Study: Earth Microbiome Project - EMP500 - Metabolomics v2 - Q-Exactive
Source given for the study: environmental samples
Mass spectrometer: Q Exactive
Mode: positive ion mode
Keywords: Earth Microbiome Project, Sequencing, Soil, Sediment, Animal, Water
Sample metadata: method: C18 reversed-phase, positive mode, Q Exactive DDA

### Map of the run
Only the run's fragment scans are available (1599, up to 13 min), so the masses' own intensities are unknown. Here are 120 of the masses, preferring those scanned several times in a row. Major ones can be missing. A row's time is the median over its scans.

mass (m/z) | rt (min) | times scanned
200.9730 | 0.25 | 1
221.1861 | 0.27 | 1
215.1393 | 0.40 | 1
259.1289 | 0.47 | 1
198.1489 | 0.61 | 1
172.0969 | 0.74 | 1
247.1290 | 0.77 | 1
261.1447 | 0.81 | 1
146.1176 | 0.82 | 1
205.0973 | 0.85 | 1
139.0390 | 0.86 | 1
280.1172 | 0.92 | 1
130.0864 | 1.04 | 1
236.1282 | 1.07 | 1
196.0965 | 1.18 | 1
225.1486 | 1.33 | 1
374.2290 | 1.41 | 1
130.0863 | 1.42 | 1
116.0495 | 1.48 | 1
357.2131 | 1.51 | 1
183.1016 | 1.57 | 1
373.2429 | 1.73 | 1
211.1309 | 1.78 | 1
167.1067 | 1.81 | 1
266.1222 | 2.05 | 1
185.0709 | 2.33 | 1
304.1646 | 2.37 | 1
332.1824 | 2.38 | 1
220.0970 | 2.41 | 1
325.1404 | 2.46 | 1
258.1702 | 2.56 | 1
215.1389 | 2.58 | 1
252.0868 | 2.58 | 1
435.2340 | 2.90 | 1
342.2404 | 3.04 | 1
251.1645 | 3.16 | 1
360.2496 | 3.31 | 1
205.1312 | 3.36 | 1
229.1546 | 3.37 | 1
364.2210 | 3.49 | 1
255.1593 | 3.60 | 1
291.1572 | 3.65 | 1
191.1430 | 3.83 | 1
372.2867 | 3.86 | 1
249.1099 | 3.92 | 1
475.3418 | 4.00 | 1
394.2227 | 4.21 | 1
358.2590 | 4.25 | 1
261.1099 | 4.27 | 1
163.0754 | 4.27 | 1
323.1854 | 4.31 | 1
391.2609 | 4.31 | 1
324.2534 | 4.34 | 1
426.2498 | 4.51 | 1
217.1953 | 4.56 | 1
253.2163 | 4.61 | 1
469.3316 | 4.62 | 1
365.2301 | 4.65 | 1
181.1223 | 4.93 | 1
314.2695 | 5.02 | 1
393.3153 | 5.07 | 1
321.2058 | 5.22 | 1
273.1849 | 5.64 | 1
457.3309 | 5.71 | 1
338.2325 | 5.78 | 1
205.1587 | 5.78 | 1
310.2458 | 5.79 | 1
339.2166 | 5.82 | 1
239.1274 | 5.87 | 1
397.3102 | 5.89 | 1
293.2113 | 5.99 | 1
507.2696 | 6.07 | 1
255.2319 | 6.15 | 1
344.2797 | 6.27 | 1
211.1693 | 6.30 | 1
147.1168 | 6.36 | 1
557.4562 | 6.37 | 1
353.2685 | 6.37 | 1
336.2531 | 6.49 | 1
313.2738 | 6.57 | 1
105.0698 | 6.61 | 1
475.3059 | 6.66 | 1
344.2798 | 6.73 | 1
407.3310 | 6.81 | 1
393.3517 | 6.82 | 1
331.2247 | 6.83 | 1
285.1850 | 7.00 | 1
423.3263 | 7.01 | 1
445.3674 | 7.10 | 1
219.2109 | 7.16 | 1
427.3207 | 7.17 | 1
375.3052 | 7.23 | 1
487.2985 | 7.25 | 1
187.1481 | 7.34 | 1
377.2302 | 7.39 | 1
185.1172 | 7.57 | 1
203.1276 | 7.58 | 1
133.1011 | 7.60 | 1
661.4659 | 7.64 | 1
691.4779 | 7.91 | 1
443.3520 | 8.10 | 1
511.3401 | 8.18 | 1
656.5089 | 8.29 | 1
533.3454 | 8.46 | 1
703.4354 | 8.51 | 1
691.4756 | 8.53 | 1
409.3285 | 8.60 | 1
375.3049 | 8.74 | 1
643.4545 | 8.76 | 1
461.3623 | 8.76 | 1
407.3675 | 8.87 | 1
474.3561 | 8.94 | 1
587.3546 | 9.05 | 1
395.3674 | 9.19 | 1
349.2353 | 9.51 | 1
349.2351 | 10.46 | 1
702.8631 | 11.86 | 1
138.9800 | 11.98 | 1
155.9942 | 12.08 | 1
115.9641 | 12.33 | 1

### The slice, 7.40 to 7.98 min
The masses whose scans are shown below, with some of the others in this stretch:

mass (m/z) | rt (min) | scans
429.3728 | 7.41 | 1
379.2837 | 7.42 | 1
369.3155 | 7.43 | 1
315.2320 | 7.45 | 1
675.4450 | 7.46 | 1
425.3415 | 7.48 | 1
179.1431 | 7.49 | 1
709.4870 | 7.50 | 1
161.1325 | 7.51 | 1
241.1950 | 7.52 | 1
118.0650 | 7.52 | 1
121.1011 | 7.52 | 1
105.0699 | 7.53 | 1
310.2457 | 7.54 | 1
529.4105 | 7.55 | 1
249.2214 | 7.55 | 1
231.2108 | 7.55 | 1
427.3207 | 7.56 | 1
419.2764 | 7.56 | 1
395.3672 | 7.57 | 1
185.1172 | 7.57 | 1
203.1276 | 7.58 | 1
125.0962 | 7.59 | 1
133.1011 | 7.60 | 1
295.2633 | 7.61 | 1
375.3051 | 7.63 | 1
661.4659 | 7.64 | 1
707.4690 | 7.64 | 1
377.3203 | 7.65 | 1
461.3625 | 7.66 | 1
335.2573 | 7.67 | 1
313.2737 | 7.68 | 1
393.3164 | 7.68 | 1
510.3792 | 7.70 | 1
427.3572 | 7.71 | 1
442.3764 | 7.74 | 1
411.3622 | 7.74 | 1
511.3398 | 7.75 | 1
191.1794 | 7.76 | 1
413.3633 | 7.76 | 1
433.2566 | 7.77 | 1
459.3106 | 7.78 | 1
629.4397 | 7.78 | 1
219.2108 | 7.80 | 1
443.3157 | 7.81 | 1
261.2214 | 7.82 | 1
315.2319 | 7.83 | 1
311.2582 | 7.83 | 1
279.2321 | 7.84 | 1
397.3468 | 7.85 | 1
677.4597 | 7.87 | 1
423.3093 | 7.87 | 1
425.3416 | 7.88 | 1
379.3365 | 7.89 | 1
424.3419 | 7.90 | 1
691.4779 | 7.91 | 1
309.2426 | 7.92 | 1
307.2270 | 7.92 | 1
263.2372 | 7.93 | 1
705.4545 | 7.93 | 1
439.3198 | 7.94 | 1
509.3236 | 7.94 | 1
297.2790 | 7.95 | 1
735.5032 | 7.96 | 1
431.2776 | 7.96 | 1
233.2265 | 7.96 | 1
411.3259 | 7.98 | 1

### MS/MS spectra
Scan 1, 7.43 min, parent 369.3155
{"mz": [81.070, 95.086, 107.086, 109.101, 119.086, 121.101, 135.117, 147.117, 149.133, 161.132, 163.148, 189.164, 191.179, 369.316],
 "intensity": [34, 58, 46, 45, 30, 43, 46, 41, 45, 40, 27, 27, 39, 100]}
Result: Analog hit: 24(S)-hydroxycholesterol | CC(C)C(O)CCC(C)C1CCC2C3CC=C4CC(O)CCC4(C)C3CCC12C | [M+H-H2O]+ | delta -16.0313 | -CH4. That gives C26H41O+. Treat the relationship as a lead only.
Annotated peaks:
369.316: C26H41O+ precursor
191.179: C14H23+ loss of C12H18O
189.164: C14H21+ loss of C12H20O
163.148: C12H19+
161.132: C12H17+
149.133: C11H17+
119.086: C9H11+
109.101: C8H13+
107.086: C8H11+
95.086: C7H11+
81.070: C6H9+

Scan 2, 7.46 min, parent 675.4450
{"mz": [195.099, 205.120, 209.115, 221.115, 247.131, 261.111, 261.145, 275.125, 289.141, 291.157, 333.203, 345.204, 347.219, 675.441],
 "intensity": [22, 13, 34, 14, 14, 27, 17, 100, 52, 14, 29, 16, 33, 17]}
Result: Unknown.

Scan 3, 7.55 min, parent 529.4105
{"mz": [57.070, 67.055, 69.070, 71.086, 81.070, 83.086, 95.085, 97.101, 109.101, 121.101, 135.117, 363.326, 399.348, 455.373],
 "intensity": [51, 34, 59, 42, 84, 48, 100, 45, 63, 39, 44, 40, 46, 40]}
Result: Ion C30H57O7+; neutral C30H56O7, RDBE 3; structure open.
Annotated peaks:
455.373: C27H51O5+ loss of C3H6O2
399.348: C24H47O4+ loss of C6H10O3
363.326: C24H43O2+ loss of C6H14O5
109.101: C8H13+
97.101: C7H13+
95.085: C7H11+
83.086: C6H11+
81.070: C6H9+
71.086: C5H11+
69.070: C5H9+
67.055: C5H7+
57.070: C4H9+

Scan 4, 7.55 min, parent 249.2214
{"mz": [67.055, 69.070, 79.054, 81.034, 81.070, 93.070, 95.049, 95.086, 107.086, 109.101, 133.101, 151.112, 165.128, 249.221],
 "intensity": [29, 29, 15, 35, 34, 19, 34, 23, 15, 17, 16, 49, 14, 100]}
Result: Ion formula C17H29O+; adduct and structure open. Confidence 0.98.
Annotated peaks:
249.221: C17H29O+ precursor
165.128: C11H17O+ loss of C6H12
151.112: C10H15O+ loss of C7H14
109.101: C8H13+ loss of C9H16O
107.086: C8H11+ loss of C9H18O
95.086: C7H11+ loss of C10H18O
95.049: C6H7O+ loss of C11H22
93.070: C7H9+ loss of C10H20O
81.070: C6H9+ loss of C11H20O
81.034: C5H5O+ loss of C12H24
79.054: C6H7+ loss of C11H22O
69.070: C5H9+ loss of C12H20O
67.055: C5H7+ loss of C12H22O

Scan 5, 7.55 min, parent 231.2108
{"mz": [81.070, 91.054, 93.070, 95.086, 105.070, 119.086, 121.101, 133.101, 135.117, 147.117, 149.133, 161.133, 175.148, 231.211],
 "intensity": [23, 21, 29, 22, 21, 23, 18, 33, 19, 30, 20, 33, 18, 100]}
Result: Ion formula C17H27+; adduct and structure open. Confidence 1.00.
Annotated peaks:
231.211: C17H27+ precursor
175.148: C13H19+ loss of C4H8
161.133: C12H17+ loss of C5H10
149.133: C11H17+ loss of C6H10
119.086: C9H11+ loss of C8H16
105.070: C8H9+ loss of C9H18
95.086: C7H11+ loss of C10H16
93.070: C7H9+ loss of C10H18
91.054: C7H7+ loss of C10H20
81.070: C6H9+ loss of C11H18

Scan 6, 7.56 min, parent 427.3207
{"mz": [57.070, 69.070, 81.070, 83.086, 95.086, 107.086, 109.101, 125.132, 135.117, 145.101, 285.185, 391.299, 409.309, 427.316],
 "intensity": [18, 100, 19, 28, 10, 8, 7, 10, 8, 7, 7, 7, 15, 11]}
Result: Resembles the [M+H]+ spectrum of Ergosterol peroxide (CC(C)C(C)C=CC(C)C1CCC2C1(C)CCC1C23C=CC2(CC(O)CCC12C)OO3, m/z 429.3363); the precursor differs by -H2. Formula C28H42O3, [M+H]+. Treat the relationship as a lead only.
Annotated peaks:
427.316: C28H43O3+ precursor
391.299: C28H39O+ loss of 2 H2O
109.101: C8H13+
107.086: C8H11+
95.086: C7H11+
83.086: C6H11+
81.070: C6H9+
69.070: C5H9+
57.070: C4H9+

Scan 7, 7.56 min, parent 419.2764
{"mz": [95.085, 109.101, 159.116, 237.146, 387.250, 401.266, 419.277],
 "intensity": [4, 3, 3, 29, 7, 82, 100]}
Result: Ion C23H40NaO5+, likely [M+Na]+ of C23H40O5; structure open. Confidence 0.95. Class: Fatty Acyls.
Possible structures for C23H40O5 [M+Na]+ (probability):
CCCCC(O)C(C)(C)C=CC1C(O)CC(=O)C1CCCCCCC(=O)OC (6%)
CCC=C(C)CC(C)C(=O)C(C)C1(O)OC(C(C)C(=O)CC)C(C)C(O)C1C (3%)
CCCCC(C)(O)CC=CC1CCC(=O)C1CCCCCCC(=O)C(O)OC (3%)
something else (88%)
Annotated peaks:
419.277: C23H40NaO5+ precursor
401.266: C23H38NaO4+ loss of H2O
387.250: C22H36NaO4+ loss of CH4O
237.146: C12H22NaO3+ loss of C11H18O2
95.085: C7H11+

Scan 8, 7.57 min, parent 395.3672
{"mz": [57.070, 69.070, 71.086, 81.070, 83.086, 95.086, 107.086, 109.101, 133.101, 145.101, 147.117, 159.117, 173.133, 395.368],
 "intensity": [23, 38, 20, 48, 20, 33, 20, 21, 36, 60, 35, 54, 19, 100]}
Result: Ion formula C29H47+; adduct and structure open. Confidence 0.99. Class: Steroids and steroid derivatives.
Annotated peaks:
395.368: C29H47+ precursor
173.133: C13H17+
159.117: C12H15+
109.101: C8H13+
107.086: C8H11+
95.086: C7H11+
83.086: C6H11+
81.070: C6H9+
71.086: C5H11+
69.070: C5H9+
57.070: C4H9+

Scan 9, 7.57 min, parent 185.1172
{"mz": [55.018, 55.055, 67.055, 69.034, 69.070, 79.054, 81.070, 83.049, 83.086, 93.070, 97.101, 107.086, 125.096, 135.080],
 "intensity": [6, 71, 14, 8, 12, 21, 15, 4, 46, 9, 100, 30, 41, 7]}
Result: Tentatively COC(=O)CCCCCCCC(=O)O (C10H18O4, [M+H-H2O]+). Confidence 0.57.
Possible structures for C10H18O4 [M+H-H2O]+ (probability):
COC(=O)CCCCCCCC(=O)O (57%)
Sebacic acid, O=C(O)CCCCCCCCC(=O)O (6%)
something else (37%)
Annotated peaks:
135.080: C9H11O+
125.096: C8H13O+ loss of C2H4O2
107.086: C8H11+ loss of C2H6O3
97.101: C7H13+ loss of C3H4O3
93.070: C7H9+ loss of C3H8O3
83.086: C6H11+ loss of C4H6O3
83.049: C5H7O+ loss of C5H10O2
81.070: C6H9+ loss of C4H8O3
79.054: C6H7+ loss of C4H10O3
69.070: C5H9+ loss of C5H8O3
69.034: C4H5O+ loss of C6H12O2
67.055: C5H7+ loss of C5H10O3
55.055: C4H7+ loss of C6H10O3
55.018: C3H3O+ loss of C7H14O2

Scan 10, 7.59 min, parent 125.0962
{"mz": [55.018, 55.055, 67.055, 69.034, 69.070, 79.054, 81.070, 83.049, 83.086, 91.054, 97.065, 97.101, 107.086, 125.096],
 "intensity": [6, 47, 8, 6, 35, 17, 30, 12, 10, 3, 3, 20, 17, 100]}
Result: Ion formula C8H13O+; adduct and structure open. May be an in-source fragment. Confidence 1.00.
Annotated peaks:
125.096: C8H13O+ precursor
107.086: C8H11+ loss of H2O
97.101: C7H13+ loss of CO
97.065: C6H9O+ loss of C2H4
91.054: C7H7+
83.086: C6H11+ loss of C2H2O
83.049: C5H7O+ loss of C3H6
81.070: C6H9+ loss of C2H4O
79.054: C6H7+ loss of C2H6O
69.070: C5H9+ loss of C3H4O
69.034: C4H5O+ loss of C4H8
67.055: C5H7+ loss of C3H6O
55.055: C4H7+ loss of C4H6O
55.018: C3H3O+ loss of C5H10

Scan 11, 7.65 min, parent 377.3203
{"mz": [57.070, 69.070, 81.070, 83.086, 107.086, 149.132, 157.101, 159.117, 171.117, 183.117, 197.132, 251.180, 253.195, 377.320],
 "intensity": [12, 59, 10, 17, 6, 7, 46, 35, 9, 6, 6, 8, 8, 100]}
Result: Ion formula C28H41+; adduct and structure open. Confidence 0.99.
Annotated peaks:
377.320: C28H41+ precursor
253.195: C19H25+ loss of C9H16
251.180: C19H23+ loss of C9H18
197.132: C15H17+ loss of C13H24
183.117: C14H15+ loss of C14H26
171.117: C13H15+
159.117: C12H15+
157.101: C12H13+
149.132: C11H17+
107.086: C8H11+
83.086: C6H11+
81.070: C6H9+
69.070: C5H9+
57.070: C4H9+

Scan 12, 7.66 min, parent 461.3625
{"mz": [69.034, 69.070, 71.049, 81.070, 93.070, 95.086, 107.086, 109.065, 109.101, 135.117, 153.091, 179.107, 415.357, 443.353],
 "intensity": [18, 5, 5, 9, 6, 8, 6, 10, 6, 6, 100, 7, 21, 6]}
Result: Ion formula C29H49O4+; adduct and structure open. Confidence 0.99.
Annotated peaks:
443.353: C29H47O3+ loss of H2O
415.357: C28H47O2+ loss of CH2O2
179.107: C11H15O2+
153.091: C9H13O2+
109.101: C8H13+
109.065: C7H9O+
107.086: C8H11+
95.086: C7H11+
93.070: C7H9+
81.070: C6H9+
71.049: C4H7O+
69.070: C5H9+
69.034: C4H5O+

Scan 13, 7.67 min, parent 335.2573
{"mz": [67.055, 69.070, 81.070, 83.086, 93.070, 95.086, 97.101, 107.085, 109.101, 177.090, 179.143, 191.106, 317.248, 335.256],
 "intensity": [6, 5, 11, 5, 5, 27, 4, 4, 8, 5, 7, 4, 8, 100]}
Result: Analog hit: FA 20:2;O | [M+H-H2O]+ | delta +27.9949 | +CO. Ion formula C21H35O3+. The scaffold is a hypothesis.
Annotated peaks:
335.256: C21H35O3+ precursor
317.248: C21H33O2+ loss of H2O
191.106: C12H15O2+ loss of C9H20O
179.143: C12H19O+ loss of C9H16O2
177.090: C11H13O2+ loss of C10H22O
109.101: C8H13+
107.085: C8H11+
97.101: C7H13+
95.086: C7H11+
93.070: C7H9+
83.086: C6H11+
81.070: C6H9+
69.070: C5H9+
67.055: C5H7+

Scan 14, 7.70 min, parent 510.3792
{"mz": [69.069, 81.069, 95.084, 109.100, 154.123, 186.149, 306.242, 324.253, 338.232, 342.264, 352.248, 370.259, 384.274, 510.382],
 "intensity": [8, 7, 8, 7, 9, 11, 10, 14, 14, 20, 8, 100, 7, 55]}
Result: Best ion formula, uncertain: C29H52NO6+. Confidence 0.80.
Annotated peaks:
510.382: C29H52NO6+ precursor
384.274: C21H38NO5+ loss of C8H14O
370.259: C20H36NO5+ loss of C9H16O
352.248: C20H34NO4+ loss of C9H18O2
342.264: C19H36NO4+ loss of C10H16O2
338.232: C19H32NO4+ loss of C10H20O2
324.253: C19H34NO3+ loss of C10H18O3
306.242: C19H32NO2+
186.149: C10H20NO2+
154.123: C9H16NO+
69.069: C5H9+

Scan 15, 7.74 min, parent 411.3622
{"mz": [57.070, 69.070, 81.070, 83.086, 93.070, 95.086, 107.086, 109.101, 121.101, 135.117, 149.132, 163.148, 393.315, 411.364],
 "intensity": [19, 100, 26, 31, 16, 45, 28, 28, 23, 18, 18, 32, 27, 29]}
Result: Ion formula C29H47O+; adduct and structure open. Confidence 1.00. Class: Steroids and steroid derivatives.
Annotated peaks:
411.364: C29H47O+ precursor
163.148: C12H19+
149.132: C11H17+
109.101: C8H13+
107.086: C8H11+
95.086: C7H11+
93.070: C7H9+
83.086: C6H11+
81.070: C6H9+
69.070: C5H9+
57.070: C4H9+

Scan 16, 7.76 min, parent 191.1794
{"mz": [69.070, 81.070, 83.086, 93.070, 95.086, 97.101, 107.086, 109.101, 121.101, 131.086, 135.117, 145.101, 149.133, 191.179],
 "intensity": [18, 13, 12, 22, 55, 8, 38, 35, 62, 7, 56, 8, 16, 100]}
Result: Ion formula C14H23+; adduct and structure open. Confidence 1.00.
Annotated peaks:
191.179: C14H23+ precursor
149.133: C11H17+ loss of C3H6
109.101: C8H13+ loss of C6H10
107.086: C8H11+ loss of C6H12
97.101: C7H13+ loss of C7H10
95.086: C7H11+ loss of C7H12
93.070: C7H9+ loss of C7H14
83.086: C6H11+ loss of C8H12
81.070: C6H9+ loss of C8H14
69.070: C5H9+ loss of C9H14

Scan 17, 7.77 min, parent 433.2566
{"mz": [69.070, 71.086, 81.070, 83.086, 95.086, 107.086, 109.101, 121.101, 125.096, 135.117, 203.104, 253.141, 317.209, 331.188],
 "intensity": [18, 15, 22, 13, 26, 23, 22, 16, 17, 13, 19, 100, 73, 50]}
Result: Ion C23H38NaO6+, likely [M+Na]+ of C23H38O6; structure open. Confidence 0.89.
Possible structures for C23H38O6 [M+Na]+ (probability):
CCC(C)C(=O)OC1CCCC2C=CC(C)C(CCC(O)CC(O)CC(=O)O)C21 (13%)
CC(C)(C)C(=O)OCC1(CO)CC(=CCCCCCCCCCCC=O)C(=O)O1 (7%)
something else (80%)
Annotated peaks:
331.188: C18H28NaO4+ loss of C5H10O2
317.209: C18H30NaO3+ loss of C5H8O3
253.141: C12H22NaO4+ loss of C11H16O2
203.104: C11H16NaO2+
125.096: C8H13O+
109.101: C8H13+
107.086: C8H11+
95.086: C7H11+
83.086: C6H11+
81.070: C6H9+
71.086: C5H11+
69.070: C5H9+

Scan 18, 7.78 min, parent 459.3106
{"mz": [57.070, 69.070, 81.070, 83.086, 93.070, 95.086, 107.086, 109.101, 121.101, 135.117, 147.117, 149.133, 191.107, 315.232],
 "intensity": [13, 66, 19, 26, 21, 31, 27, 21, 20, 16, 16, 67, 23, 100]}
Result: Ion formula C28H43O5+; adduct and structure open. Confidence 0.98. Class: Prenol lipids.
Annotated peaks:
315.232: C21H31O2+ loss of C7H12O3
191.107: C12H15O2+
149.133: C11H17+
109.101: C8H13+
107.086: C8H11+
95.086: C7H11+
93.070: C7H9+
83.086: C6H11+
81.070: C6H9+
69.070: C5H9+
57.070: C4H9+

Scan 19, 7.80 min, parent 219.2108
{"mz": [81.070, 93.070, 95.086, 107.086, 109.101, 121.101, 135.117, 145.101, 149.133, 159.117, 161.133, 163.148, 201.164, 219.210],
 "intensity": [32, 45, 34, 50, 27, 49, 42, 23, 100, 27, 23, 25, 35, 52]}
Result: Ion formula C16H27+; adduct and structure open. Confidence 1.00.
Possible structures for C16H28O [M+H-H2O]+ (probability):
1-(2-ethylcyclopropyl)undeca-2,4-dien-6-ol, CCCCCC(O)C=CC=CCC1CC1CC (8%)
CCC=CCC=CC=CC(O)CCCCCC (in silico) (4%)
something else (88%)
Annotated peaks:
219.210: C16H27+ precursor
163.148: C12H19+ loss of C4H8
161.133: C12H17+ loss of C4H10
149.133: C11H17+ loss of C5H10
109.101: C8H13+ loss of C8H14
107.086: C8H11+ loss of C8H16
95.086: C7H11+ loss of C9H16
93.070: C7H9+ loss of C9H18
81.070: C6H9+ loss of C10H18

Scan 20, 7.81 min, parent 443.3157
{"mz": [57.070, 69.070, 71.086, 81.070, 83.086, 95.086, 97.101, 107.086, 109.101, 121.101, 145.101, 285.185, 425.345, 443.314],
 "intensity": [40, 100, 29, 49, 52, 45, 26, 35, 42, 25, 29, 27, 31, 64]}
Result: Ion formula C28H43O4+; adduct and structure open. Confidence 0.96.
Possible structures for C28H42O4 [M+H]+ (probability):
CC(C)C(C)C=CC(C)C1CCC2C3=CC(=O)C45CC(O)CCC4(C)C3(CCC21C)OO5 (7%)
COC(=O)C12OC3=CC(=O)CCC3(C)C1CCC1(C)C(C(C)C=CC(C)C(C)C)CCC12 (4%)
something else (89%)
Annotated peaks:
443.314: C28H43O4+ precursor
285.185: C19H25O2+ loss of C9H18O2
109.101: C8H13+
107.086: C8H11+
97.101: C7H13+
95.086: C7H11+
83.086: C6H11+
81.070: C6H9+
71.086: C5H11+
69.070: C5H9+
57.070: C4H9+

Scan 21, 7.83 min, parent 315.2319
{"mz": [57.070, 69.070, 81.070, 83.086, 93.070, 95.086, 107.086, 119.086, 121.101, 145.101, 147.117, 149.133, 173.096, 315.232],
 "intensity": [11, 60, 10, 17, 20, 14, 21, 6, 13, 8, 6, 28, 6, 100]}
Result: Ion formula C21H31O2+; adduct and structure open. Confidence 1.00.
Annotated peaks:
315.232: C21H31O2+ precursor
173.096: C12H13O+ loss of C9H18O
149.133: C11H17+ loss of C10H14O2
119.086: C9H11+ loss of C12H20O2
107.086: C8H11+
95.086: C7H11+
93.070: C7H9+
83.086: C6H11+
81.070: C6H9+
69.070: C5H9+
57.070: C4H9+

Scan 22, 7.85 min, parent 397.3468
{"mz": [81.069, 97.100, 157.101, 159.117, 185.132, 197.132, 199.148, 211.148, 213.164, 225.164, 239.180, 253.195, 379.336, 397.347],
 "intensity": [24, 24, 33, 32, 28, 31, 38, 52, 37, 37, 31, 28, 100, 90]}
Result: Ion formula C28H45O+; adduct and structure open. Confidence 1.00. Class: Steroids and steroid derivatives.
Annotated peaks:
397.347: C28H45O+ precursor
379.336: C28H43+ loss of H2O
253.195: C19H25+ loss of C9H20O
239.180: C18H23+ loss of C10H22O
225.164: C17H21+ loss of C11H24O
213.164: C16H21+ loss of C12H24O
211.148: C16H19+ loss of C12H26O
199.148: C15H19+ loss of C13H26O
197.132: C15H17+
185.132: C14H17+
159.117: C12H15+
157.101: C12H13+

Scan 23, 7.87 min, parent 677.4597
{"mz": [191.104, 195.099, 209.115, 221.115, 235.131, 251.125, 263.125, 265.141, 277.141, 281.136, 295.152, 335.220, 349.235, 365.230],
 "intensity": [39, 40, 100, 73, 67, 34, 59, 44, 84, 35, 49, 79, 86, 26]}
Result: Formula candidates: C37H66NaO9+ 0.35.

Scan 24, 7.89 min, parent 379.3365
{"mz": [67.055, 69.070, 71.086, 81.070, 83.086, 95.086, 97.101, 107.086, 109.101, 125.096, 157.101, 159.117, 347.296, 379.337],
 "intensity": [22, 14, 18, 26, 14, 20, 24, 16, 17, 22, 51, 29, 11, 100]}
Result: Ion formula C28H43+; adduct and structure open. Confidence 0.93.
Possible structures (probability):
Cc1c2c(cc3c1CCC1(C)C3CCC1C(C)CCC(C)C(C)C)CC(O)CC2 as [M+H-H2O]+ (11%)
CC(C)C(C)CCC(C)C1CCC2C3=C(CCC21C)C1(C)CCC(O)CC1=CC3O as [M+H-2H2O]+ (in silico) (5%)
something else (84%)
Annotated peaks:
379.337: C28H43+ precursor
159.117: C12H15+
157.101: C12H13+
109.101: C8H13+
107.086: C8H11+
97.101: C7H13+
95.086: C7H11+
83.086: C6H11+
81.070: C6H9+
71.086: C5H11+
69.070: C5H9+
67.055: C5H7+

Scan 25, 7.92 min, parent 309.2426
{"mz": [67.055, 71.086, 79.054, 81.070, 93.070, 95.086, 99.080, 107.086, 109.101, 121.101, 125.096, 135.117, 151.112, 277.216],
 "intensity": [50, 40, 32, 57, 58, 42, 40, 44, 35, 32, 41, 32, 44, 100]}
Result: Ion formula C19H33O3+; adduct and structure open. Confidence 1.00. Class: Fatty Acyls.
Annotated peaks:
277.216: C18H29O2+ loss of CH4O
151.112: C10H15O+ loss of C9H18O2
125.096: C8H13O+ loss of C11H20O2
109.101: C8H13+
107.086: C8H11+
99.080: C6H11O+
95.086: C7H11+
93.070: C7H9+
81.070: C6H9+
79.054: C6H7+
71.086: C5H11+
67.055: C5H7+

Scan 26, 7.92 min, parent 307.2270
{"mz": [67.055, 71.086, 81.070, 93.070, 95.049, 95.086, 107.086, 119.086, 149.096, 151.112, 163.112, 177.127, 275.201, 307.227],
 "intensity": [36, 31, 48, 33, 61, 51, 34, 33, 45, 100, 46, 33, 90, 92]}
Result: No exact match. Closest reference: FA 18:3;O2 ([M+H-H2O]+ 293.2111), shifted by +14.0157 (+CH2). Ion formula C19H31O3+. Likely change: one more CH2 (methylated form or homolog). Treat the relationship as a lead only.
Annotated peaks:
307.227: C19H31O3+ precursor
275.201: C18H27O2+ loss of CH4O
177.127: C12H17O+ loss of C7H14O2
163.112: C11H15O+ loss of C8H16O2
151.112: C10H15O+ loss of C9H16O2
149.096: C10H13O+ loss of C9H18O2
119.086: C9H11+ loss of C10H20O3
107.086: C8H11+
95.086: C7H11+
95.049: C6H7O+
93.070: C7H9+
81.070: C6H9+
71.086: C5H11+
67.055: C5H7+

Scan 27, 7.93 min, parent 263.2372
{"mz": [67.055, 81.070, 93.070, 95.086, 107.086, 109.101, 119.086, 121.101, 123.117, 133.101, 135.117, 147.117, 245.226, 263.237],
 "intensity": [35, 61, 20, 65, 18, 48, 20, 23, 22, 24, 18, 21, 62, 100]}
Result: Ion formula C18H31O+; adduct and structure open. Confidence 1.00. Class: Fatty Acyls.
Annotated peaks:
263.237: C18H31O+ precursor
245.226: C18H29+ loss of H2O
123.117: C9H15+ loss of C9H16O
119.086: C9H11+ loss of C9H20O
109.101: C8H13+ loss of C10H18O
107.086: C8H11+ loss of C10H20O
95.086: C7H11+ loss of C11H20O
93.070: C7H9+ loss of C11H22O
81.070: C6H9+ loss of C12H22O
67.055: C5H7+ loss of C13H24O

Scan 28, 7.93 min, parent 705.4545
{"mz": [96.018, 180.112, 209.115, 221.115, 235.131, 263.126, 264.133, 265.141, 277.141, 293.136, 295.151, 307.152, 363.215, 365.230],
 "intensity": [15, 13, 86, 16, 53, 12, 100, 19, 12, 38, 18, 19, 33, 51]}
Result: Formula candidates: C38H66NaO10+ 0.22.

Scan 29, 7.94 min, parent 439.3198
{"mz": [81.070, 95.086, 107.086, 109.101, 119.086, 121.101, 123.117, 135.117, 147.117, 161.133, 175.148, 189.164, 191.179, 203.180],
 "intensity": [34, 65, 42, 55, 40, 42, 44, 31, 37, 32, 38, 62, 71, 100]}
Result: Ion formula C29H43O3+; adduct and structure open. Confidence 0.99.
Annotated peaks:
203.180: C15H23+
191.179: C14H23+
189.164: C14H21+
175.148: C13H19+
161.133: C12H17+
123.117: C9H15+
119.086: C9H11+
109.101: C8H13+
107.086: C8H11+
95.086: C7H11+
81.070: C6H9+

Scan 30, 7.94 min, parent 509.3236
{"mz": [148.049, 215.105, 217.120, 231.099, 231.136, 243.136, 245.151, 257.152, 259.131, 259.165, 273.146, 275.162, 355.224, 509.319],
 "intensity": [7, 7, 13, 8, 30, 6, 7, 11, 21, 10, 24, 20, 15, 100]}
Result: Formula candidates: C30H46NaO5+ 0.11.

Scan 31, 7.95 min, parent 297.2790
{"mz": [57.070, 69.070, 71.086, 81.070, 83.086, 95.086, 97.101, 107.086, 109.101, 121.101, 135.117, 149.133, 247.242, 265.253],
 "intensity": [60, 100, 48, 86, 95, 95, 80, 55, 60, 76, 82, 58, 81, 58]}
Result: Tentatively the lipid FA 18:1 methyl ester (C19H36O2, [M+H]+). Confidence 0.65.
Annotated peaks:
265.253: C18H33O+ loss of CH4O
247.242: C18H31+
149.133: C11H17+
109.101: C8H13+ loss of C11H24O2
107.086: C8H11+
97.101: C7H13+
95.086: C7H11+
83.086: C6H11+
81.070: C6H9+
71.086: C5H11+
69.070: C5H9+
57.070: C4H9+

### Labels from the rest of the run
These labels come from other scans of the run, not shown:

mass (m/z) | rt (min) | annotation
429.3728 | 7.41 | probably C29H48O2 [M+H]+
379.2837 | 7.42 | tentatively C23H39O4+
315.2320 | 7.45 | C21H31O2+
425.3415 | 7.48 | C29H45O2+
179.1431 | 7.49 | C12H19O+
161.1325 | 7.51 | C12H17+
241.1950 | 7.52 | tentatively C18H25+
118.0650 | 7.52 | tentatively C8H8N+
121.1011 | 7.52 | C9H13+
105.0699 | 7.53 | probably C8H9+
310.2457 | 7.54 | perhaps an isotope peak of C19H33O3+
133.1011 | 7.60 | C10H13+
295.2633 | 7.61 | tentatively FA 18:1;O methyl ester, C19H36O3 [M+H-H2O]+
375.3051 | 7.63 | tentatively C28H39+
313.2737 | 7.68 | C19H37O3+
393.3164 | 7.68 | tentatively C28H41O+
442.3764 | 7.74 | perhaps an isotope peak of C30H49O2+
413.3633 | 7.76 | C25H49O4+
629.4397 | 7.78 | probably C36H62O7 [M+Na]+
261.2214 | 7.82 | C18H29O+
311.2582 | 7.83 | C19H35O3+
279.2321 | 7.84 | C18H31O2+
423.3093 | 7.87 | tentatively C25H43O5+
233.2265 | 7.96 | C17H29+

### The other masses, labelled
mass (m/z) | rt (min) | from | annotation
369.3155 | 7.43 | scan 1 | C26H41O+
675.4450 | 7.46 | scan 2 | not assigned
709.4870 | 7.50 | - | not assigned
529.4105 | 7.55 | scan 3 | C30H57O7+
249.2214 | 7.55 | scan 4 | C17H29O+
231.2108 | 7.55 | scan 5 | C17H27+
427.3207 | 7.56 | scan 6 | probably C28H42O3 [M+H]+
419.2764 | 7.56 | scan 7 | probably C23H40O5 [M+Na]+
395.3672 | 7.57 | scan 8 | C29H47+
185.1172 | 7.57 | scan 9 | tentatively COC(=O)CCCCCCCC(=O)O, C10H18O4 [M+H-H2O]+
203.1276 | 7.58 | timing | probably [M+H]+ of the molecule that gives 185.1172 (tentatively COC(=O)CCCCCCCC(=O)O)
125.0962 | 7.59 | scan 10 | C8H13O+
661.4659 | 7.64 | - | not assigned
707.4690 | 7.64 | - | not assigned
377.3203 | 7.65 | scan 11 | C28H41+
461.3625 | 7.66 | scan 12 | C29H49O4+
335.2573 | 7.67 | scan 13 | C21H35O3+
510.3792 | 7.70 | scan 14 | tentatively C29H52NO6+
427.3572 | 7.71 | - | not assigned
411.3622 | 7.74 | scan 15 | C29H47O+
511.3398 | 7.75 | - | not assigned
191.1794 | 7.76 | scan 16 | C14H23+
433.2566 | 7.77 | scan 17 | probably C23H38O6 [M+Na]+
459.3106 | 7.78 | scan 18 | C28H43O5+
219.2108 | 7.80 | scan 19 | C16H27+
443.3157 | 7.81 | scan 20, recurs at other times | C28H43O4+ (perhaps background, or a peak's tail)
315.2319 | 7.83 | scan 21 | C21H31O2+
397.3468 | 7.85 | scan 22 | C28H45O+
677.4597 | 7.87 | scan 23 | not assigned
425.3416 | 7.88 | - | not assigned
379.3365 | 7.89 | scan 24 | C28H43+
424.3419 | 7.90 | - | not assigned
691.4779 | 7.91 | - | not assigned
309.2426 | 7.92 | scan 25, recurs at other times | C19H33O3+ (perhaps background, or a peak's tail)
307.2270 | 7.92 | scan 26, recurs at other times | C19H31O3+ (perhaps background, or a peak's tail)
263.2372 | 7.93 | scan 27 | C18H31O+
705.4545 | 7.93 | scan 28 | not assigned
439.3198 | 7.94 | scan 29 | C29H43O3+
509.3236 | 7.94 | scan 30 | not assigned
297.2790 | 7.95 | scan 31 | tentatively FA 18:1 methyl ester, C19H36O2 [M+H]+
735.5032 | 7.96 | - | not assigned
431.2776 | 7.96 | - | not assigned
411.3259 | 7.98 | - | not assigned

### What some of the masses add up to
- At 7.57 min, 2 masses probably come from one molecule, tentatively COC(=O)CCCCCCCC(=O)O (C10H18O4): 185.1172 [M+H-H2O]+ and 203.1276 [M+H]+.